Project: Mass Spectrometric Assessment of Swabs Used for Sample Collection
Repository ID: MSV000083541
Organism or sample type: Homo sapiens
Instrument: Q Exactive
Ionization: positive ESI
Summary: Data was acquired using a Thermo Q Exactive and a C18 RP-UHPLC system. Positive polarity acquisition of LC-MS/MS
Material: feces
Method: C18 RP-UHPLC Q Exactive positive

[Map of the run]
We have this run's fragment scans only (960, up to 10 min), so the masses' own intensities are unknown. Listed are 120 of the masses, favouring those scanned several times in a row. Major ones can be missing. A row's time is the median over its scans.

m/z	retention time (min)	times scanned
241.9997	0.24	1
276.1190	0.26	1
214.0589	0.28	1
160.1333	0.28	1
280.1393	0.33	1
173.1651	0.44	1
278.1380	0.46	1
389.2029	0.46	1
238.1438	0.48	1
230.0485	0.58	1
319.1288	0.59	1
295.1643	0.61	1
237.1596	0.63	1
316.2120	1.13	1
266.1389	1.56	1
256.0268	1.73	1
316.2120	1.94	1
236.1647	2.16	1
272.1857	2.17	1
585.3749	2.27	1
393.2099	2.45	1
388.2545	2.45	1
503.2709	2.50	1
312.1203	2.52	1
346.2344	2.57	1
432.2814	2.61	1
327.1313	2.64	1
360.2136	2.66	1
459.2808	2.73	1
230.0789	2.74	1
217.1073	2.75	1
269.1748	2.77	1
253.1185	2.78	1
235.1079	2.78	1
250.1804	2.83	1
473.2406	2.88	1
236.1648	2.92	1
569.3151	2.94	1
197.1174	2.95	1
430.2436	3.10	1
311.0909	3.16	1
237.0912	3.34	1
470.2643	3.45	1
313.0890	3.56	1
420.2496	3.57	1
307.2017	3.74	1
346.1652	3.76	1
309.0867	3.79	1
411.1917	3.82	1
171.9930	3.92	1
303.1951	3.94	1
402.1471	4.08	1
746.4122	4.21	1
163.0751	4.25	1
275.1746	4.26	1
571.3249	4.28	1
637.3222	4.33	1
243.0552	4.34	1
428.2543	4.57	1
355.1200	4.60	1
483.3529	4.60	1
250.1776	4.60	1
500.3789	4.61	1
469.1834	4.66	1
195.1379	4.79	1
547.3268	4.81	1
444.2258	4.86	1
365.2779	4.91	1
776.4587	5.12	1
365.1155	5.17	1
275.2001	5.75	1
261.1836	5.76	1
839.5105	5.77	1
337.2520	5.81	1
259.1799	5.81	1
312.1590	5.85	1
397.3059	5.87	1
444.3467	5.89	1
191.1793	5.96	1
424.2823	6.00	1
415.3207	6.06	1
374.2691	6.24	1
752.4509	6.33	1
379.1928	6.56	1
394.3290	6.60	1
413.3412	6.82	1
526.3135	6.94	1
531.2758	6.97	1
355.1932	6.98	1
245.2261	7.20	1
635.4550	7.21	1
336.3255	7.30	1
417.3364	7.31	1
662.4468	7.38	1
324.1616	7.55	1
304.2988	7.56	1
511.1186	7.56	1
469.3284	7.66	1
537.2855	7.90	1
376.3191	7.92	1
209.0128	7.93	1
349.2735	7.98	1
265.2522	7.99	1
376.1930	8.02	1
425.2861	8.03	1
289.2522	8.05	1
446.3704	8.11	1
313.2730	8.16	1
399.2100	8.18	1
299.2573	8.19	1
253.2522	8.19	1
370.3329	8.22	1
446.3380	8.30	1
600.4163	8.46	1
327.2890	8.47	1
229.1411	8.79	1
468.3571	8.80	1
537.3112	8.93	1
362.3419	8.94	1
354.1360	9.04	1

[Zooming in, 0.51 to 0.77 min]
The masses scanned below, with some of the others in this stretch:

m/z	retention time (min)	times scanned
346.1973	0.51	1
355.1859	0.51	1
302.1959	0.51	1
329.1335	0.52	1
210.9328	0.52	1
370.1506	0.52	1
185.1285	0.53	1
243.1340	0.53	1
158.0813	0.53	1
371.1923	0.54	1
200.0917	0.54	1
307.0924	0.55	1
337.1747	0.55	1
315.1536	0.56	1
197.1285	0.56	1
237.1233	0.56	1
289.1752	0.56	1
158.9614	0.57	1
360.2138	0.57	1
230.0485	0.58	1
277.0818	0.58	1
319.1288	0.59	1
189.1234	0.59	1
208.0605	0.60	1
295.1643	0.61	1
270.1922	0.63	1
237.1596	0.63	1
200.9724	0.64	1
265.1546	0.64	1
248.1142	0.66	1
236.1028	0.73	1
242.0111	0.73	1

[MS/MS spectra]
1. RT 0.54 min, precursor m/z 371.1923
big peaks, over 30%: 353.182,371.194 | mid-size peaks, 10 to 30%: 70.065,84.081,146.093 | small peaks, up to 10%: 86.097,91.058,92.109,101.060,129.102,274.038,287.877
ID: Ion formula probably C16H27N4O6+. Another ion of the same compound would help confirm this.
Annotated peaks: 70.065 C4H8N+ | 84.081 C5H10N+ | 86.097 C5H12N+ | 101.060 C5H9O2+ | 129.102 C6H13N2O+ | 146.093 C5H12N3O2+ | 353.182 C16H25N4O5+ | 371.194 C16H27N4O6+ precursor

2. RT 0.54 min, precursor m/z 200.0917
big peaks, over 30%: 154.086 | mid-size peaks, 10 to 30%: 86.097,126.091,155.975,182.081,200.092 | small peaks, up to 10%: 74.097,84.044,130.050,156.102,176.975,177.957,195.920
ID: Composition C9H14NO4+; not identified further. Class: Carboxylic acids and derivatives.
Annotated peaks: 84.044 C4H6NO+ | 86.097 C5H12N+ | 126.091 C7H12NO+ | 130.050 C5H8NO3+ | 154.086 C8H12NO2+ | 156.102 C8H14NO2+ | 182.081 C9H12NO3+ | 200.092 C9H14NO4+ precursor

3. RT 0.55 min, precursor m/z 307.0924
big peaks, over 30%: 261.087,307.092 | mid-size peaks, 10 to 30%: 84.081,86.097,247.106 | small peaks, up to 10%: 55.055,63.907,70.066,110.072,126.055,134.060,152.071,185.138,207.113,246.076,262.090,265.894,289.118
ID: Ion formula probably C14H15N2O6+.
Annotated peaks: 55.055 C4H7+ | 70.066 C4H8N+ | 84.081 C5H10N+ | 126.055 C6H8NO2+ | 134.060 C8H8NO+ | 152.071 C8H10NO2+ | 207.113 C11H15N2O2+ | 246.076 C13H12NO4+ | 261.087 C13H13N2O4+ | 307.092 C14H15N2O6+ precursor

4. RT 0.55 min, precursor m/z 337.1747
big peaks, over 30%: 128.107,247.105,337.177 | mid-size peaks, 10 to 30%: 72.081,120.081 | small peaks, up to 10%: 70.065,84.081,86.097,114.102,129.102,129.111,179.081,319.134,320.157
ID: Small ions: 120.081 C8H10N+, 86.097 C5H12N+, 84.081 C5H10N+, 72.081 C4H10N+, 70.065 C4H8N+. Often a marker: 120.081 (phenylalanine immonium); isomers are possible.

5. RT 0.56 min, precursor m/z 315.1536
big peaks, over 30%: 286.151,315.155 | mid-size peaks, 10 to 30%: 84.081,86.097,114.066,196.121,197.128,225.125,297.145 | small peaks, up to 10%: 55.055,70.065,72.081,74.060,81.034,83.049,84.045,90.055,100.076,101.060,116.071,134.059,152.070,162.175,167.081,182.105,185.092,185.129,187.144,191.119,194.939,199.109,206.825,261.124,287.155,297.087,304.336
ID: Ion formula probably C14H23N2O6+.
Annotated peaks: 55.055 C4H7+ | 70.065 C4H8N+ | 72.081 C4H10N+ | 74.060 C3H8NO+ | 81.034 C5H5O+ | 83.049 C5H7O+ | 84.045 C4H6NO+ | 84.081 C5H10N+ | 86.097 C5H12N+ | 90.055 C3H8NO2+ | 100.076 C5H10NO+ | 101.060 C5H9O2+ | 116.071 C5H10NO2+ | 134.059 C8H8NO+ | 167.081 C8H11N2O2+ | 185.092 C8H13N2O3+ | 185.129 C9H17N2O2+ | 187.144 C9H19N2O2+ | 191.119 C11H15N2O+ | 196.121 C10H16N2O2+• | 197.128 C10H17N2O2+ | 225.125 C11H17N2O3+ | 261.124 C14H17N2O3+ | 286.151 C13H22N2O5+• | 297.145 C14H21N2O5+ | 315.155 C14H23N2O6+ precursor

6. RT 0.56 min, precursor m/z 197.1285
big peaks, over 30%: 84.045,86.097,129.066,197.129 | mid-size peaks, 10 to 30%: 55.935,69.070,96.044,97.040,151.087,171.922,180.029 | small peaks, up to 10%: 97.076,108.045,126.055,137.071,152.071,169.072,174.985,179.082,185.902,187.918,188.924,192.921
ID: Composition C10H17N2O2+; not identified further. Class: Carboxylic acids and derivatives. Possibly formed in the source.
Annotated peaks: 69.070 C5H9+ | 84.045 C4H6NO+ | 86.097 C5H12N+ | 96.044 C5H6NO+ | 97.040 C4H5N2O+ | 97.076 C5H9N2+ | 108.045 C6H6NO+ | 126.055 C6H8NO2+ | 129.066 C5H9N2O2+ | 137.071 C7H9N2O+ | 151.087 C8H11N2O+ | 152.071 C8H10NO2+ | 197.129 C10H17N2O2+ precursor

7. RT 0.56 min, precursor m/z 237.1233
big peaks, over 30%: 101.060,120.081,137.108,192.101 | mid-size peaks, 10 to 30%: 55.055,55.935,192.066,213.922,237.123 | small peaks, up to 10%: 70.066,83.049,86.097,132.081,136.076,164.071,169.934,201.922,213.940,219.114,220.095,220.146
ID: Composition C12H17N2O3+; not identified further.
Annotated peaks: 55.055 C4H7+ | 70.066 C4H8N+ | 83.049 C5H7O+ | 86.097 C5H12N+ | 101.060 C5H9O2+ | 120.081 C8H10N+ | 132.081 C9H10N+ | 136.076 C8H10NO+ | 137.108 C8H13N2+ | 164.071 C9H10NO2+ | 192.066 C10H10NO3+ | 192.101 C11H14NO2+ | 219.114 C12H15N2O2+ | 237.123 C12H17N2O3+ precursor

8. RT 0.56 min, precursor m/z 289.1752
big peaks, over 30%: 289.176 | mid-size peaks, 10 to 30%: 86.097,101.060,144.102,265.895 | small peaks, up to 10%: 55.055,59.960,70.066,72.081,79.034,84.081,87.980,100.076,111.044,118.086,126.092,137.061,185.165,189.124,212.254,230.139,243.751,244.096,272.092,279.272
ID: Ion formula probably C13H25N2O5+.
Annotated peaks: 55.055 C4H7+ | 70.066 C4H8N+ | 72.081 C4H10N+ | 84.081 C5H10N+ | 86.097 C5H12N+ | 100.076 C5H10NO+ | 101.060 C5H9O2+ | 111.044 C6H7O2+ | 118.086 C5H12NO2+ | 126.092 C7H12NO+ | 144.102 C7H14NO2+ | 185.165 C10H21N2O+ | 189.124 C8H17N2O3+ | 230.139 C11H20NO4+ | 289.176 C13H25N2O5+ precursor

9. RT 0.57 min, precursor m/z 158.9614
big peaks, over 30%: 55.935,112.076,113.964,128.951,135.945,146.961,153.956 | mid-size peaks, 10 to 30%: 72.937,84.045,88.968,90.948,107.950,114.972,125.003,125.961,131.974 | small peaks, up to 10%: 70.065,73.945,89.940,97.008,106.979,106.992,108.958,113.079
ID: Reads as salt cluster ion.

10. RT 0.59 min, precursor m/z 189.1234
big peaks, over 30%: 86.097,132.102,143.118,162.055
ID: Likely formula C8H16N2O3 ([M+H]+, ion C8H17N2O3+). Class: Carboxylic acids and derivatives.
Annotated peaks: 86.097 C5H12N+ | 132.102 C6H14NO2+ | 143.118 C7H15N2O+

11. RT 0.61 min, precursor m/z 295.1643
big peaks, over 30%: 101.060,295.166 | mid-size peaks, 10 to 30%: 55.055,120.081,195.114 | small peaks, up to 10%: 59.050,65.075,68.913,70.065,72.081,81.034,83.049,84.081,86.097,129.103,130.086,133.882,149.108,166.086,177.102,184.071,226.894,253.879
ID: Ion formula probably C15H23N2O4+.
Annotated peaks: 55.055 C4H7+ | 59.050 C3H7O+ | 70.065 C4H8N+ | 72.081 C4H10N+ | 81.034 C5H5O+ | 83.049 C5H7O+ | 84.081 C5H10N+ | 86.097 C5H12N+ | 101.060 C5H9O2+ | 120.081 C8H10N+ | 129.103 C6H13N2O+ | 130.086 C6H12NO2+ | 149.108 C9H13N2+ | 166.086 C9H12NO2+ | 177.102 C10H13N2O+ | 195.114 C10H15N2O2+ | 295.166 C15H23N2O4+ precursor

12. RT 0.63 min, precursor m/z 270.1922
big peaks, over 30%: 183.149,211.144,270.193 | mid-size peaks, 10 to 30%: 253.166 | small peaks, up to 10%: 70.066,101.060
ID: [M+H]+ of C12H23N5O2; a weak lead is cyclo(L-Leu-Arg), CC(C)CC1NC(=O)C(CCCNC(=N)N)NC1=O or something close to it. Class: Carboxylic acids and derivatives.
Chance of each structure for C12H23N5O2 [M+H]+: cyclo(L-Leu-Arg), CC(C)CC1NC(=O)C(CCCNC(=N)N)NC1=O: 0.44 | CCC(C)C1NC(=O)C(CCCNC(=N)N)NC1=O (in silico): 0.07 | none of these: 0.49
Annotated peaks: 70.066 C4H8N+ | 101.060 C5H9O2+ | 183.149 C10H19N2O+ | 211.144 C11H19N2O2+ | 253.166 C12H21N4O2+ | 270.193 C12H24N5O2+ precursor

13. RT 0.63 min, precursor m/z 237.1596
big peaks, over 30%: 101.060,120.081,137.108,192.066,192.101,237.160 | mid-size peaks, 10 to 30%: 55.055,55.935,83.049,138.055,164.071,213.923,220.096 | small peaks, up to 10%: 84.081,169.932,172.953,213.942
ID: Ion formula probably C13H21N2O2+. This scan alone may not settle the call.
Annotated peaks: 55.055 C4H7+ | 83.049 C5H7O+ | 84.081 C5H10N+ | 101.060 C5H9O2+ | 120.081 C8H10N+ | 137.108 C8H13N2+ | 138.055 C7H8NO2+ | 164.071 C9H10NO2+ | 192.101 C11H14NO2+ | 237.160 C13H21N2O2+ precursor

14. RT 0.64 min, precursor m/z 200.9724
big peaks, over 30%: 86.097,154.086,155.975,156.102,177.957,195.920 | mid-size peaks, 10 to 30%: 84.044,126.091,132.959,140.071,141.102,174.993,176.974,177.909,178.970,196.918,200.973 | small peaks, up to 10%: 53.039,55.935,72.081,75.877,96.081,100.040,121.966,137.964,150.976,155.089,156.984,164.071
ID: Reads as inorganic or metal-containing ion. This scan alone may not settle the call.

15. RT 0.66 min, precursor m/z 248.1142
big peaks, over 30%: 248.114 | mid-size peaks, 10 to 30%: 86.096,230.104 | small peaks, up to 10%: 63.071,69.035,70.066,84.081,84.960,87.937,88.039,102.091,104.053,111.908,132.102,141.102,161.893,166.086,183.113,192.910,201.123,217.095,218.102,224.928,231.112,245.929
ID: Neutral losses: H2O to 230.104. Small ions: 88.039 C3H6NO2+, 86.096 C5H12N+, 84.081 C5H10N+, 70.066 C4H8N+. Often a marker: 86.096 (leucine or isoleucine immonium), 84.081 (lysine or pipecolate immonium), 70.066 (proline immonium); isomers are possible.

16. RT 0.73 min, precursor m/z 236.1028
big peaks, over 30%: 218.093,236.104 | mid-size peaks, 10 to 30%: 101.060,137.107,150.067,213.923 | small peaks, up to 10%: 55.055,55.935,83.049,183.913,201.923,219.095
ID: Likely formula C11H13N3O3 ([M+H]+, ion C11H14N3O3+).
Chance of each structure for C11H13N3O3 [M+H]+: 4-[(2-oxo-1,3-dihydrobenzimidazol-5-yl)amino]butanoic acid, O=C(O)CCCNc1ccc2[nH]c(=O)[nH]c2c1: 0.37 | none of these: 0.63
Annotated peaks: 55.055 C4H7+ | 83.049 C5H7O+ | 101.060 C5H9O2+ | 137.107 C8H13N2+ | 150.067 C7H8N3O+ | 218.093 C11H12N3O2+ | 236.104 C11H14N3O3+ precursor

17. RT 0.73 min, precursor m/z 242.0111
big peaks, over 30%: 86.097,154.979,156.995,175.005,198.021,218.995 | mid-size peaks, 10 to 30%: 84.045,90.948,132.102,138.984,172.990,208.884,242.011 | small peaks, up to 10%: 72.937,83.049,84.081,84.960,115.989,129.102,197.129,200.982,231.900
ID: Probably not a sample metabolite as such: iron adduct ion, FeC8H12NO4+.

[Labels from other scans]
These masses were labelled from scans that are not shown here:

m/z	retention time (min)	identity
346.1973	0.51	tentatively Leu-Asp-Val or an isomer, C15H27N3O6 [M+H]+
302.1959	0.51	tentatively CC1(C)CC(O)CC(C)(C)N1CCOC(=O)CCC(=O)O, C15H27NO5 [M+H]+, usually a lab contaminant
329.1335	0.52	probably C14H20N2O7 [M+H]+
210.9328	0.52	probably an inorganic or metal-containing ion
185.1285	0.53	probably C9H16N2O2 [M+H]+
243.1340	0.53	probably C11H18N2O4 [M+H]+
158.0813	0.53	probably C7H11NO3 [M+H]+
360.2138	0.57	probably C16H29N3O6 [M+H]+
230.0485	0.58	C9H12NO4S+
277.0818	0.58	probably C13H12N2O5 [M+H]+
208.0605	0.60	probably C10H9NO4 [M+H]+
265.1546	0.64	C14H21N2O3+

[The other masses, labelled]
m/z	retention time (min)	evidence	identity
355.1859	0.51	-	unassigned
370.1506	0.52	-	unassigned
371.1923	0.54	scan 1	tentatively C16H27N4O6+
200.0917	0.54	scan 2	C9H14NO4+
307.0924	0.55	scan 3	tentatively C14H15N2O6+
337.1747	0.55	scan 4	unassigned
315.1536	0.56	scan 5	tentatively C14H23N2O6+
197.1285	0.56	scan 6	C10H17N2O2+
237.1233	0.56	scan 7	C12H17N2O3+
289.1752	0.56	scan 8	tentatively C13H25N2O5+
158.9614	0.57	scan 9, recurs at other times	probably a salt cluster ion (perhaps background, or a peak's tail)
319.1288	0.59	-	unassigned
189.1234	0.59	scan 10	probably C8H16N2O3 [M+H]+
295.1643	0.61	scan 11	tentatively C15H23N2O4+
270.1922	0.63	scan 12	tentatively cyclo(L-Leu-Arg) or an isomer, C12H23N5O2 [M+H]+
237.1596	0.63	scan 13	tentatively C13H21N2O2+
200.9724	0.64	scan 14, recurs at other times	probably an inorganic or metal-containing ion (perhaps background, or a peak's tail)
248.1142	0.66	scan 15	unassigned
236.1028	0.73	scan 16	probably C11H13N3O3 [M+H]+
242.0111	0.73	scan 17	probably an iron adduct ion